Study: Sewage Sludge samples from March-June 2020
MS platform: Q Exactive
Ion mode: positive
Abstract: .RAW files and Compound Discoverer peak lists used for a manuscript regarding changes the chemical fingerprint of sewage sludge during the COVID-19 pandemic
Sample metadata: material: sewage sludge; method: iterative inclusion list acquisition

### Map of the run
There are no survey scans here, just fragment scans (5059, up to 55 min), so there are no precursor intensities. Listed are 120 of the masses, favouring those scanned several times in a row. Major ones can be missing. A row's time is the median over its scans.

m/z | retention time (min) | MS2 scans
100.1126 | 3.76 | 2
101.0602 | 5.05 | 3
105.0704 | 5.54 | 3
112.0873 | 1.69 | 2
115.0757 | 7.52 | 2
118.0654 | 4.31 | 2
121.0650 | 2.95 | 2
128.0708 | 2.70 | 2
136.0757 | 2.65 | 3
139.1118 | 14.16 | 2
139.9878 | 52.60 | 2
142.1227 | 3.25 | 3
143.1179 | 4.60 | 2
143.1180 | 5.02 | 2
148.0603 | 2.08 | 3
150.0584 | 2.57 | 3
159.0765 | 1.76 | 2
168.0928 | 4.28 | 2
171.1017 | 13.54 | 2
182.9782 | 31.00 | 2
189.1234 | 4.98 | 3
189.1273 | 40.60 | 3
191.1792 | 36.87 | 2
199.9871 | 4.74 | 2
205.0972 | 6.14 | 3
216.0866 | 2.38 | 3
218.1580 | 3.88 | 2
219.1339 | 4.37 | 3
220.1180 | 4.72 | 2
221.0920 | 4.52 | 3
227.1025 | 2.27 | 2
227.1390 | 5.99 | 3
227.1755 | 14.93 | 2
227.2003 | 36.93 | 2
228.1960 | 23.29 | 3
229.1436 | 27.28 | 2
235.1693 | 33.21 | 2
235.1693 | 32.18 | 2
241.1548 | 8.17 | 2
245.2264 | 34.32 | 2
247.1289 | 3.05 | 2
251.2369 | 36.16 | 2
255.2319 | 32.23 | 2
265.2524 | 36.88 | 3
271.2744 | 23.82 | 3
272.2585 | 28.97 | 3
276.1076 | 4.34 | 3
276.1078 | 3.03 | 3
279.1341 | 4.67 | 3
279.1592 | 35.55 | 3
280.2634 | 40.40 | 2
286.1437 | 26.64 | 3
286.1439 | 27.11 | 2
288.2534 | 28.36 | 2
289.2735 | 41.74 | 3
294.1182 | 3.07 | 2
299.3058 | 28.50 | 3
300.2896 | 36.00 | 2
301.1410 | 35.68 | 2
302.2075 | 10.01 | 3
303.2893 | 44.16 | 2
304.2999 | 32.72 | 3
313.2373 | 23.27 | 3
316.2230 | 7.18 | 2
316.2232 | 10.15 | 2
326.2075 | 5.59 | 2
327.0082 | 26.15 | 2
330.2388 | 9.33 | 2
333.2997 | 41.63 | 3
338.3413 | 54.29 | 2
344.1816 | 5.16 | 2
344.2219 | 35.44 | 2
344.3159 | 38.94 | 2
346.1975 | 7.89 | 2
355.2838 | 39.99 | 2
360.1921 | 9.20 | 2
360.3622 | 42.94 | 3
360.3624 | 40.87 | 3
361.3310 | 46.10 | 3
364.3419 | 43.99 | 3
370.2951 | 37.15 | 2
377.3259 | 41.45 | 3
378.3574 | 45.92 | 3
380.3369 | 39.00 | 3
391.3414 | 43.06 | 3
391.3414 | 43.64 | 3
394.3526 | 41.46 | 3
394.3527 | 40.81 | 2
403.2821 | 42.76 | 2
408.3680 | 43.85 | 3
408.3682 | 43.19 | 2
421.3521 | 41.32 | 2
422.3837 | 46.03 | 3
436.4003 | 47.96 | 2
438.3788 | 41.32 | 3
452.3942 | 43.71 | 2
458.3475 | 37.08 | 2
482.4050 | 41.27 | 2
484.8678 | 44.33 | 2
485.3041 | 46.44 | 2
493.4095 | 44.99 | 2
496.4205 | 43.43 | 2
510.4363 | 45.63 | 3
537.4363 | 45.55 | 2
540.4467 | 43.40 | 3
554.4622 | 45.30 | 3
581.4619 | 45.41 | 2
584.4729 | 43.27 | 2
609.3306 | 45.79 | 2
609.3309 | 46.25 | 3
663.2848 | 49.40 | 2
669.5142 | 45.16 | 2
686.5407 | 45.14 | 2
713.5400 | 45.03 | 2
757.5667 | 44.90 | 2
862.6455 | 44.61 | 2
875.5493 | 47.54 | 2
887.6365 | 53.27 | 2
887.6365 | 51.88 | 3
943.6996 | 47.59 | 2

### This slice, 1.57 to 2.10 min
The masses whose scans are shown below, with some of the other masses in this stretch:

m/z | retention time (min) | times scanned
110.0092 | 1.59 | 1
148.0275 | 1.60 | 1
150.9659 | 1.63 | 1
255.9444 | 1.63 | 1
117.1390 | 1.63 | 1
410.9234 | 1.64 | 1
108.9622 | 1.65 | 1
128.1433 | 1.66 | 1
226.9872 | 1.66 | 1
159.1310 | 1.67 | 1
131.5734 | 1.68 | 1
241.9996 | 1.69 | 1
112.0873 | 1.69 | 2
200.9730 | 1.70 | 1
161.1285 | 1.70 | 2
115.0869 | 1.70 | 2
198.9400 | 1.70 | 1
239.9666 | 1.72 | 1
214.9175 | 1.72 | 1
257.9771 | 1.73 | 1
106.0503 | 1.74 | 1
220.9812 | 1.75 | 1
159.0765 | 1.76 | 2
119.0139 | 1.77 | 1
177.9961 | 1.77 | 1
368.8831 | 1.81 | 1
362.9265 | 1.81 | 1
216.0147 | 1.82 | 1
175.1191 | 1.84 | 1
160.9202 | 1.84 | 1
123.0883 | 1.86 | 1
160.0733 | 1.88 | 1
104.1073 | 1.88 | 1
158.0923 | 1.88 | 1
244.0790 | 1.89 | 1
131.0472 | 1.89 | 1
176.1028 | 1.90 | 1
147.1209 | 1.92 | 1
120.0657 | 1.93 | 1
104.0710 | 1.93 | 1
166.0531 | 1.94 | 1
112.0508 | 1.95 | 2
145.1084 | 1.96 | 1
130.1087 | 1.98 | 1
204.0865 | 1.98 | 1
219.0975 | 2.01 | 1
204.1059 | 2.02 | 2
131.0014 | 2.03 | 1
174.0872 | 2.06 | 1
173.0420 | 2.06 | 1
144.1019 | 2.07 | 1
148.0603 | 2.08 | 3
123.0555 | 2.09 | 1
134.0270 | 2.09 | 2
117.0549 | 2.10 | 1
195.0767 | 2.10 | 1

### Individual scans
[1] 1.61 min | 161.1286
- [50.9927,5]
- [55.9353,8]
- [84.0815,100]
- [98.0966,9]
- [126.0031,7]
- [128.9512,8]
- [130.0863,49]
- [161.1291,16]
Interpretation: The ion is C7H17N2O2+. Likely class: Carboxylic acids and derivatives.
Assigned peaks:
84.0815: C5H10N+ (loss of C2H7NO2)
98.0966: C6H12N+ (loss of CH5NO2)
130.0863: C6H12NO2+ (loss of CH5N)
161.1291: precursor

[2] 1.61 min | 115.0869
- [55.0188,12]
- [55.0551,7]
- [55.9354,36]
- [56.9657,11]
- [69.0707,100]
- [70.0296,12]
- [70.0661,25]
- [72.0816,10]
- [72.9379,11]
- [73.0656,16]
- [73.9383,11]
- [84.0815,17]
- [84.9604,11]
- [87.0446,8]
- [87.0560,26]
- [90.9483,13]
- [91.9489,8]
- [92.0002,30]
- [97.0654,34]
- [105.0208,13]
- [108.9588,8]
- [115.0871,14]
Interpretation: Tentative composition C5H11N2O+.

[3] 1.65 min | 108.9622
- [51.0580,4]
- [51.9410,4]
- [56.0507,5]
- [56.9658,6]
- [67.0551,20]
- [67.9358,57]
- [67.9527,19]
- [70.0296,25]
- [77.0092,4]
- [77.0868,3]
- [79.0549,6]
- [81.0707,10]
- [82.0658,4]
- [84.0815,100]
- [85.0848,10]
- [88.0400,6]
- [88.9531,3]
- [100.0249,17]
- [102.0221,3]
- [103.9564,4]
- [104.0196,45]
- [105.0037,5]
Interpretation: Unassigned.

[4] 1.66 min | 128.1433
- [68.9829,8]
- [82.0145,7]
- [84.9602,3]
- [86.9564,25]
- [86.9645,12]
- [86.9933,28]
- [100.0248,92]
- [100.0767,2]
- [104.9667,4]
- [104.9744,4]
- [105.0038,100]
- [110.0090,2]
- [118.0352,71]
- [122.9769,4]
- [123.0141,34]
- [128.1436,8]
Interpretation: Tentative composition C8H18N+. Much of the strong signal is not assigned to this ion.

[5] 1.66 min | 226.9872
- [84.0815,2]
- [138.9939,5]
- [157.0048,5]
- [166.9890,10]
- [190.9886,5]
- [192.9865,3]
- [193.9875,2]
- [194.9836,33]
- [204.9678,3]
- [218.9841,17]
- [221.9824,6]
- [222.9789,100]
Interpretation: Reads as inorganic or metal-containing ion.

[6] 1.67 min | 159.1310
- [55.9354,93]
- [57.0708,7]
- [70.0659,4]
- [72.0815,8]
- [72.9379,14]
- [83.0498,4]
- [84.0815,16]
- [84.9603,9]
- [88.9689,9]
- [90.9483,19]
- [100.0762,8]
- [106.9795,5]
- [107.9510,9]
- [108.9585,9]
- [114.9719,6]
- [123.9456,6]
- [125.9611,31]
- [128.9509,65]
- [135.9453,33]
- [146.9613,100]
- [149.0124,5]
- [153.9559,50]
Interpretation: No confident match or formula.

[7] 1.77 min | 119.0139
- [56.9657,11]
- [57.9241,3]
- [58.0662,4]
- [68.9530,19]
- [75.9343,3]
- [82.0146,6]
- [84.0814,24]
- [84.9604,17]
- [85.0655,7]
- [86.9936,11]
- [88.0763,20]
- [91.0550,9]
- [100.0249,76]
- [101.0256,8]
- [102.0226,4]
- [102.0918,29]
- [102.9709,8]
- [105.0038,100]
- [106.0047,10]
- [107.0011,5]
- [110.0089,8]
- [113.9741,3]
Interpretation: Unknown.

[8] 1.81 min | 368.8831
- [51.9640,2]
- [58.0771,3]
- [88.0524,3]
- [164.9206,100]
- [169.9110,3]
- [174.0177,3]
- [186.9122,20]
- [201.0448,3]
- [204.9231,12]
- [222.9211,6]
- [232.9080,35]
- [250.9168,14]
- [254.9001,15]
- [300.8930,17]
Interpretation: Reads as inorganic or metal-containing ion.

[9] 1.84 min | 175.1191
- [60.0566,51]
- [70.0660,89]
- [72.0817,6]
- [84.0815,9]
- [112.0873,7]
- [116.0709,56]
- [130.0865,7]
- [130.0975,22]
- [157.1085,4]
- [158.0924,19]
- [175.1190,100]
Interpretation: Level 2: Arginine | C6H14N4O2 | [M+H]+ | C(CCNC(=N)N)C(N)C(=O)O Stereochemistry is not determined. Class: Carboxylic acids and derivatives.
Assigned peaks:
70.0660: C4H8N+
72.0817: C4H10N+
112.0873: C5H10N3+ (loss of CH5NO2)
116.0709: C5H10NO2+ (*CCCC(N)C(=O)O)
130.0975: C5H12N3O+ (loss of CH3NO)
157.1085: C6H13N4O+ (loss of H2O)
158.0924: C6H12N3O2+ (loss of NH3)
175.1190: precursor

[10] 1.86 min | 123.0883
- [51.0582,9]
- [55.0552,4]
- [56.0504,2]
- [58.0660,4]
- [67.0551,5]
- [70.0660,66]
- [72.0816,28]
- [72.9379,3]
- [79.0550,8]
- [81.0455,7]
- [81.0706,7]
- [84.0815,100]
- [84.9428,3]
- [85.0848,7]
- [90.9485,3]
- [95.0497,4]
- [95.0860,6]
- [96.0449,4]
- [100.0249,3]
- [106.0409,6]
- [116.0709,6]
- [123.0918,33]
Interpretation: Low-mass fragments fit 84.0815 C5H10N+, 72.0816 C4H10N+. Commonly read as 84.0815 (lysine or pipecolate immonium), though other structures fit.

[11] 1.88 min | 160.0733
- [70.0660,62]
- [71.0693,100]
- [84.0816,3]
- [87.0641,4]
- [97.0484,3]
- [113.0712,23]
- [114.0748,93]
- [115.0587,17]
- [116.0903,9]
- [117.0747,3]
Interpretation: Tentative composition C8H11NNaO+. Another ion of the same compound would help confirm this. Much of the strong signal is not assigned to this ion.

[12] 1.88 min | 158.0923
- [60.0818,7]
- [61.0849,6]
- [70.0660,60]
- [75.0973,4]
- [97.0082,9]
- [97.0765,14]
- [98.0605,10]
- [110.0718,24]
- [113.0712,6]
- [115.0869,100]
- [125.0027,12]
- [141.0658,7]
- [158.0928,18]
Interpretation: Appears at about the same time as scan 9, and together they fit one molecule, C6H14N4O2, as [M+H]+ there and [M+H-NH3]+ here. The ion is then C6H12N3O2+.
Assigned peaks:
60.0818: C3H10N+ (loss of C3H2N2O2)
70.0660: C4H8N+ (loss of C2H4N2O2)
97.0765: C5H9N2+ (loss of CH3NO2)
98.0605: C5H8NO+ (loss of CH4N2O)
110.0718: C5H8N3+ (loss of CH4O2)
113.0712: C5H9N2O+ (loss of CH3NO)
115.0869: C5H11N2O+ (loss of HNCO)
141.0658: C6H9N2O2+ (loss of NH3)
158.0928: precursor
Structure candidates, most likely first:
Citrulline, NC(=O)NCCCC(N)C(=O)O as [M+H-H2O]+, p=24%
4,6-dimethyl-1,2,5-triazepane-3,7-dione, CC1NC(C)C(O)=NN=C1O as [M+H]+, p=6%
(2-oxopiperidin-3-yl)urea, NC(=O)NC1CCCNC1=O as [M+H]+, p=6%
something else, p=64%

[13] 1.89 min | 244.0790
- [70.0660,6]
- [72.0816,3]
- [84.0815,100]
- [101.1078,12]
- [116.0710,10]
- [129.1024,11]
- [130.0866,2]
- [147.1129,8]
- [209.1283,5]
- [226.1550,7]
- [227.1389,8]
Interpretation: Tentative composition C8H15NNaO6+. Another ion of the same compound would help confirm this.
Assigned peaks:
70.0660: C4H8N+
84.0815: C5H10N+
116.0710: C5H10NO2+

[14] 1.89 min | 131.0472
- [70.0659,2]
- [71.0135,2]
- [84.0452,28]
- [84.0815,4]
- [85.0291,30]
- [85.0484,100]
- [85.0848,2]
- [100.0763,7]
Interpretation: Low-mass fragments fit 85.0291 C4H5O2+, 84.0452 C4H6NO+. Commonly read as 84.0452 (glutamate or glutamine fragment), though other structures fit.

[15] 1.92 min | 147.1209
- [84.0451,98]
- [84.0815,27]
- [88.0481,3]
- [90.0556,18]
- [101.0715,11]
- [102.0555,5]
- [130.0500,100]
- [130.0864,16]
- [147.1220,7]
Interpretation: Tentative composition C7H16NO2+. What was isolated is the M+1 isotope of that ion.

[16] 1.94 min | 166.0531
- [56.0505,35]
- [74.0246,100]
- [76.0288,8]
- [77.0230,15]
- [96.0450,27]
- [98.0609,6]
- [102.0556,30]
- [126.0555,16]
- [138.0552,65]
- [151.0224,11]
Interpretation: Tentatively Methionine sulfoxide, C[S+]([O-])CCC(N)C(=O)O or a related isomer (C5H11NO3S, [M+H]+).
Assigned peaks:
56.0505: C3H6N+
74.0246: C2H4NO2+ (loss of C3H8OS)
77.0230: C2H5O3+ (loss of C3H7NS)
96.0450: C5H6NO+
98.0609: C5H8NO+
102.0556: C4H8NO2+ (loss of CH4OS)
Structure candidates for C5H11NO3S [M+H]+, most likely first:
Methionine sulfoxide, C[S+]([O-])CCC(N)C(=O)O, p=46%
something else, p=54%

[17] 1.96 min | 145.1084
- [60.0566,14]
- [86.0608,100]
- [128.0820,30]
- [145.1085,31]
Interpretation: [M+H]+ of C5H12N4O, probably 4-guanidinobutanamide, NC(=O)CCCN=C(N)N.
Assigned peaks:
86.0608: C4H8NO+ (*CCCC(N)=O)
128.0820: C5H10N3O+ (loss of NH3)
145.1085: precursor
Structure candidates for C5H12N4O [M+H]+, most likely first:
4-guanidinobutanamide, NC(=O)CCCN=C(N)N, p=82%
something else, p=18%

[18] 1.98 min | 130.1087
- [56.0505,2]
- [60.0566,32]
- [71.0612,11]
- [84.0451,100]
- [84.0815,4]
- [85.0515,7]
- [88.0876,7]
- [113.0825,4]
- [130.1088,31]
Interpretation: Ion C4H12N5+, likely [M+H]+ of C4H11N5; structure open. Much of the strong signal is not assigned to this ion.

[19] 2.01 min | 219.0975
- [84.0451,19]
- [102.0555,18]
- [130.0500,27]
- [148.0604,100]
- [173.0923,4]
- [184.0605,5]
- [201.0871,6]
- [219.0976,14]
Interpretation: Likely Alanine glutamate, CC(N)C(=O)NC(CCC(=O)O)C(=O)O or a close isomer (C8H14N2O5, [M+H]+). Likely class: Carboxylic acids and derivatives.
Assigned peaks:
84.0451: C4H6NO+
102.0555: C4H8NO2+
130.0500: C5H8NO3+ (loss of C3H7NO2)
148.0604: C5H10NO4+ (loss of C3H5NO)
173.0923: C7H13N2O3+ (loss of CH2O2)
184.0605: C8H10NO4+ (loss of H2O + NH3)
201.0871: C8H13N2O4+ (loss of H2O)
219.0976: precursor

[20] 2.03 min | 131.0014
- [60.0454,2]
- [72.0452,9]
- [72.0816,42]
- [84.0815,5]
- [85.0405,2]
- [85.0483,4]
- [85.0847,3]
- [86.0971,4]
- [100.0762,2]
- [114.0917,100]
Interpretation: Not annotated.

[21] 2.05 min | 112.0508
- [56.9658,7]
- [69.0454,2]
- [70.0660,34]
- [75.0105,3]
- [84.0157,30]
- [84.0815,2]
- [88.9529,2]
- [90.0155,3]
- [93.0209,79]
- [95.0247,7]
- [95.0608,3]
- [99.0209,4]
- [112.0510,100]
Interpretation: Tentative composition C4H6N3O+. A better scan would help confirm this. Much of the strong signal is not assigned to this ion.

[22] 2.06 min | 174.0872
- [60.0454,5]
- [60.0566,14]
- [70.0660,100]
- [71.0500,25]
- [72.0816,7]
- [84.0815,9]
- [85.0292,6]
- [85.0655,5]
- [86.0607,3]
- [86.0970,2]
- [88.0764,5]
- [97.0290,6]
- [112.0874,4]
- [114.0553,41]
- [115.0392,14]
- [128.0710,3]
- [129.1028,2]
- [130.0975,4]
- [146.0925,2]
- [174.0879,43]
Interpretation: Tentative composition C6H12N3O3+.
Assigned peaks:
60.0454: C2H6NO+
70.0660: C4H8N+
71.0500: C4H7O+
72.0816: C4H10N+
84.0815: C5H10N+ (loss of CH2N2O3)
85.0292: C4H5O2+ (loss of C2H7N3O)
85.0655: C5H9O+ (loss of CH3N3O2)
88.0764: C4H10NO+ (loss of C2H2N2O2)
97.0290: C5H5O2+ (loss of CH7N3O)
114.0553: C5H8NO2+ (loss of CH4N2O)
115.0392: C5H7O3+ (loss of CH5N3)
130.0975: C5H12N3O+ (loss of CO2)
174.0879: precursor
Structure candidates for C6H11N3O3 [M+H]+, most likely first:
2-oxoarginine, N=C(N)NCCCC(=O)C(=O)O, p=39%
something else, p=61%

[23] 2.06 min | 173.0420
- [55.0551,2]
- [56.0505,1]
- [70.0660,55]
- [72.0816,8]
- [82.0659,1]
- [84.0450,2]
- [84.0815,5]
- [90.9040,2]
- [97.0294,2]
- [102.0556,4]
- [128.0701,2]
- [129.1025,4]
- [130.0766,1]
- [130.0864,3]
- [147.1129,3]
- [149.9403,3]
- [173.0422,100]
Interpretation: Not annotated.

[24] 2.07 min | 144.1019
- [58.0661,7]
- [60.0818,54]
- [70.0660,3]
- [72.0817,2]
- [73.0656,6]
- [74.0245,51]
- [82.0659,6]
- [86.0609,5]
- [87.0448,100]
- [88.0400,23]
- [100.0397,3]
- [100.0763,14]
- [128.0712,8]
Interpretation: The ion is C7H14NO2+. A better scan would help confirm this.
Assigned peaks:
58.0661: C3H8N+ (loss of C4H6O2)
60.0818: C3H10N+ (loss of C4H4O2)
73.0656: C4H9O+ (loss of C3H5NO)
74.0245: C2H4NO2+ (loss of C5H10)
82.0659: C5H8N+ (loss of C2H6O2)
86.0609: C4H8NO+ (loss of C3H6O)
87.0448: C4H7O2+ (loss of C3H7N)
88.0400: C3H6NO2+ (loss of C4H8)
100.0763: C5H10NO+ (loss of C2H4O)
128.0712: C6H10NO2+ (loss of CH4)

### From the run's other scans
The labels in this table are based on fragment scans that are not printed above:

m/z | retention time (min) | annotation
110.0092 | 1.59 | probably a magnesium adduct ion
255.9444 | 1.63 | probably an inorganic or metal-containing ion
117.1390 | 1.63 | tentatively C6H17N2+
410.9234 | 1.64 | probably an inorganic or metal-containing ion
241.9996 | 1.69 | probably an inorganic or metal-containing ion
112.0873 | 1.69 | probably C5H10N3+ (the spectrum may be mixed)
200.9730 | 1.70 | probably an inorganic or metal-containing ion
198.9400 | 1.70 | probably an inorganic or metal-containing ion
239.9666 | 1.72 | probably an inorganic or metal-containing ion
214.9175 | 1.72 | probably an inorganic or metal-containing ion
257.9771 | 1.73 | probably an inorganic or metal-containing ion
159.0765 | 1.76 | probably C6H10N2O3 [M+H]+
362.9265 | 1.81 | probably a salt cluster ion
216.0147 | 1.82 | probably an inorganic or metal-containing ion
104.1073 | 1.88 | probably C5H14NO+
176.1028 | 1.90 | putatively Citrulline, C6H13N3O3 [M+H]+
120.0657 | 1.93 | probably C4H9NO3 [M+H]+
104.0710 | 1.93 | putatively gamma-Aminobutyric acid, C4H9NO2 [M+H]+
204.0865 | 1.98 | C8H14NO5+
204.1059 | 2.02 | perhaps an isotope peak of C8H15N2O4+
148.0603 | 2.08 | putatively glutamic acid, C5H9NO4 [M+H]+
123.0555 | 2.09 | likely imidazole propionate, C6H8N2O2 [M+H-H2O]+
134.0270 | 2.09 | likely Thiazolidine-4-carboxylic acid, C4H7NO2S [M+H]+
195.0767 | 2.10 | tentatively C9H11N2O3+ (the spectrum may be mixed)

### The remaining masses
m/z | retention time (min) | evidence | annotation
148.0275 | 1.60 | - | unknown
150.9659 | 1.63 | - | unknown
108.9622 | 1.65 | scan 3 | unknown
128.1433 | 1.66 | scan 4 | tentatively C8H18N+ (the spectrum may be mixed)
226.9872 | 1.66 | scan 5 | probably an inorganic or metal-containing ion
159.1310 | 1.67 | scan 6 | unknown
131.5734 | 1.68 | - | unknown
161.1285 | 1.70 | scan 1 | C7H17N2O2+
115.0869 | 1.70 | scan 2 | tentatively C5H11N2O+
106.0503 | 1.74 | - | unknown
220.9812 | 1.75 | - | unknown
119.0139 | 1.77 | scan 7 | unknown
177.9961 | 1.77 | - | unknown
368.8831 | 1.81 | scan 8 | probably an inorganic or metal-containing ion
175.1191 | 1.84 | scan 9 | putatively Arginine, C6H14N4O2 [M+H]+
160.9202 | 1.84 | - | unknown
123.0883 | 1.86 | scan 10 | unknown
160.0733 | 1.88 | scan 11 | tentatively C8H11NNaO+ (the spectrum may be mixed)
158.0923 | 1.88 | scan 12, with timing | probably [M+H-NH3]+ of the molecule that gives 175.1191 (putatively Arginine)
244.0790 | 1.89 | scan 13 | tentatively C8H15NNaO6+
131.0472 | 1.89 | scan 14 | unknown
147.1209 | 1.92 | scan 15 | perhaps an isotope peak of C7H16NO2+
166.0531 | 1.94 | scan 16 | tentatively Methionine sulfoxide or an isomer, C5H11NO3S [M+H]+
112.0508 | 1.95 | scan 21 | tentatively C4H6N3O+ (the spectrum may be mixed)
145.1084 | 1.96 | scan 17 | likely 4-guanidinobutanamide, C5H12N4O [M+H]+
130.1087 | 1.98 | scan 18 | probably C4H11N5 [M+H]+ (the spectrum may be mixed)
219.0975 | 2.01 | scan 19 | likely Alanine glutamate or an isomer, C8H14N2O5 [M+H]+
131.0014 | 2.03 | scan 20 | unknown
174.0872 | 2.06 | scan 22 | tentatively C6H12N3O3+
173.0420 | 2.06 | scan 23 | unknown
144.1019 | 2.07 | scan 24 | probably C7H14NO2+
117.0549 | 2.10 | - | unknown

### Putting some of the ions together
- At 1.84 min, 2 masses probably come from one molecule, putatively Arginine (C6H14N4O2): 175.1191 [M+H]+ and 158.0923 [M+H-NH3]+.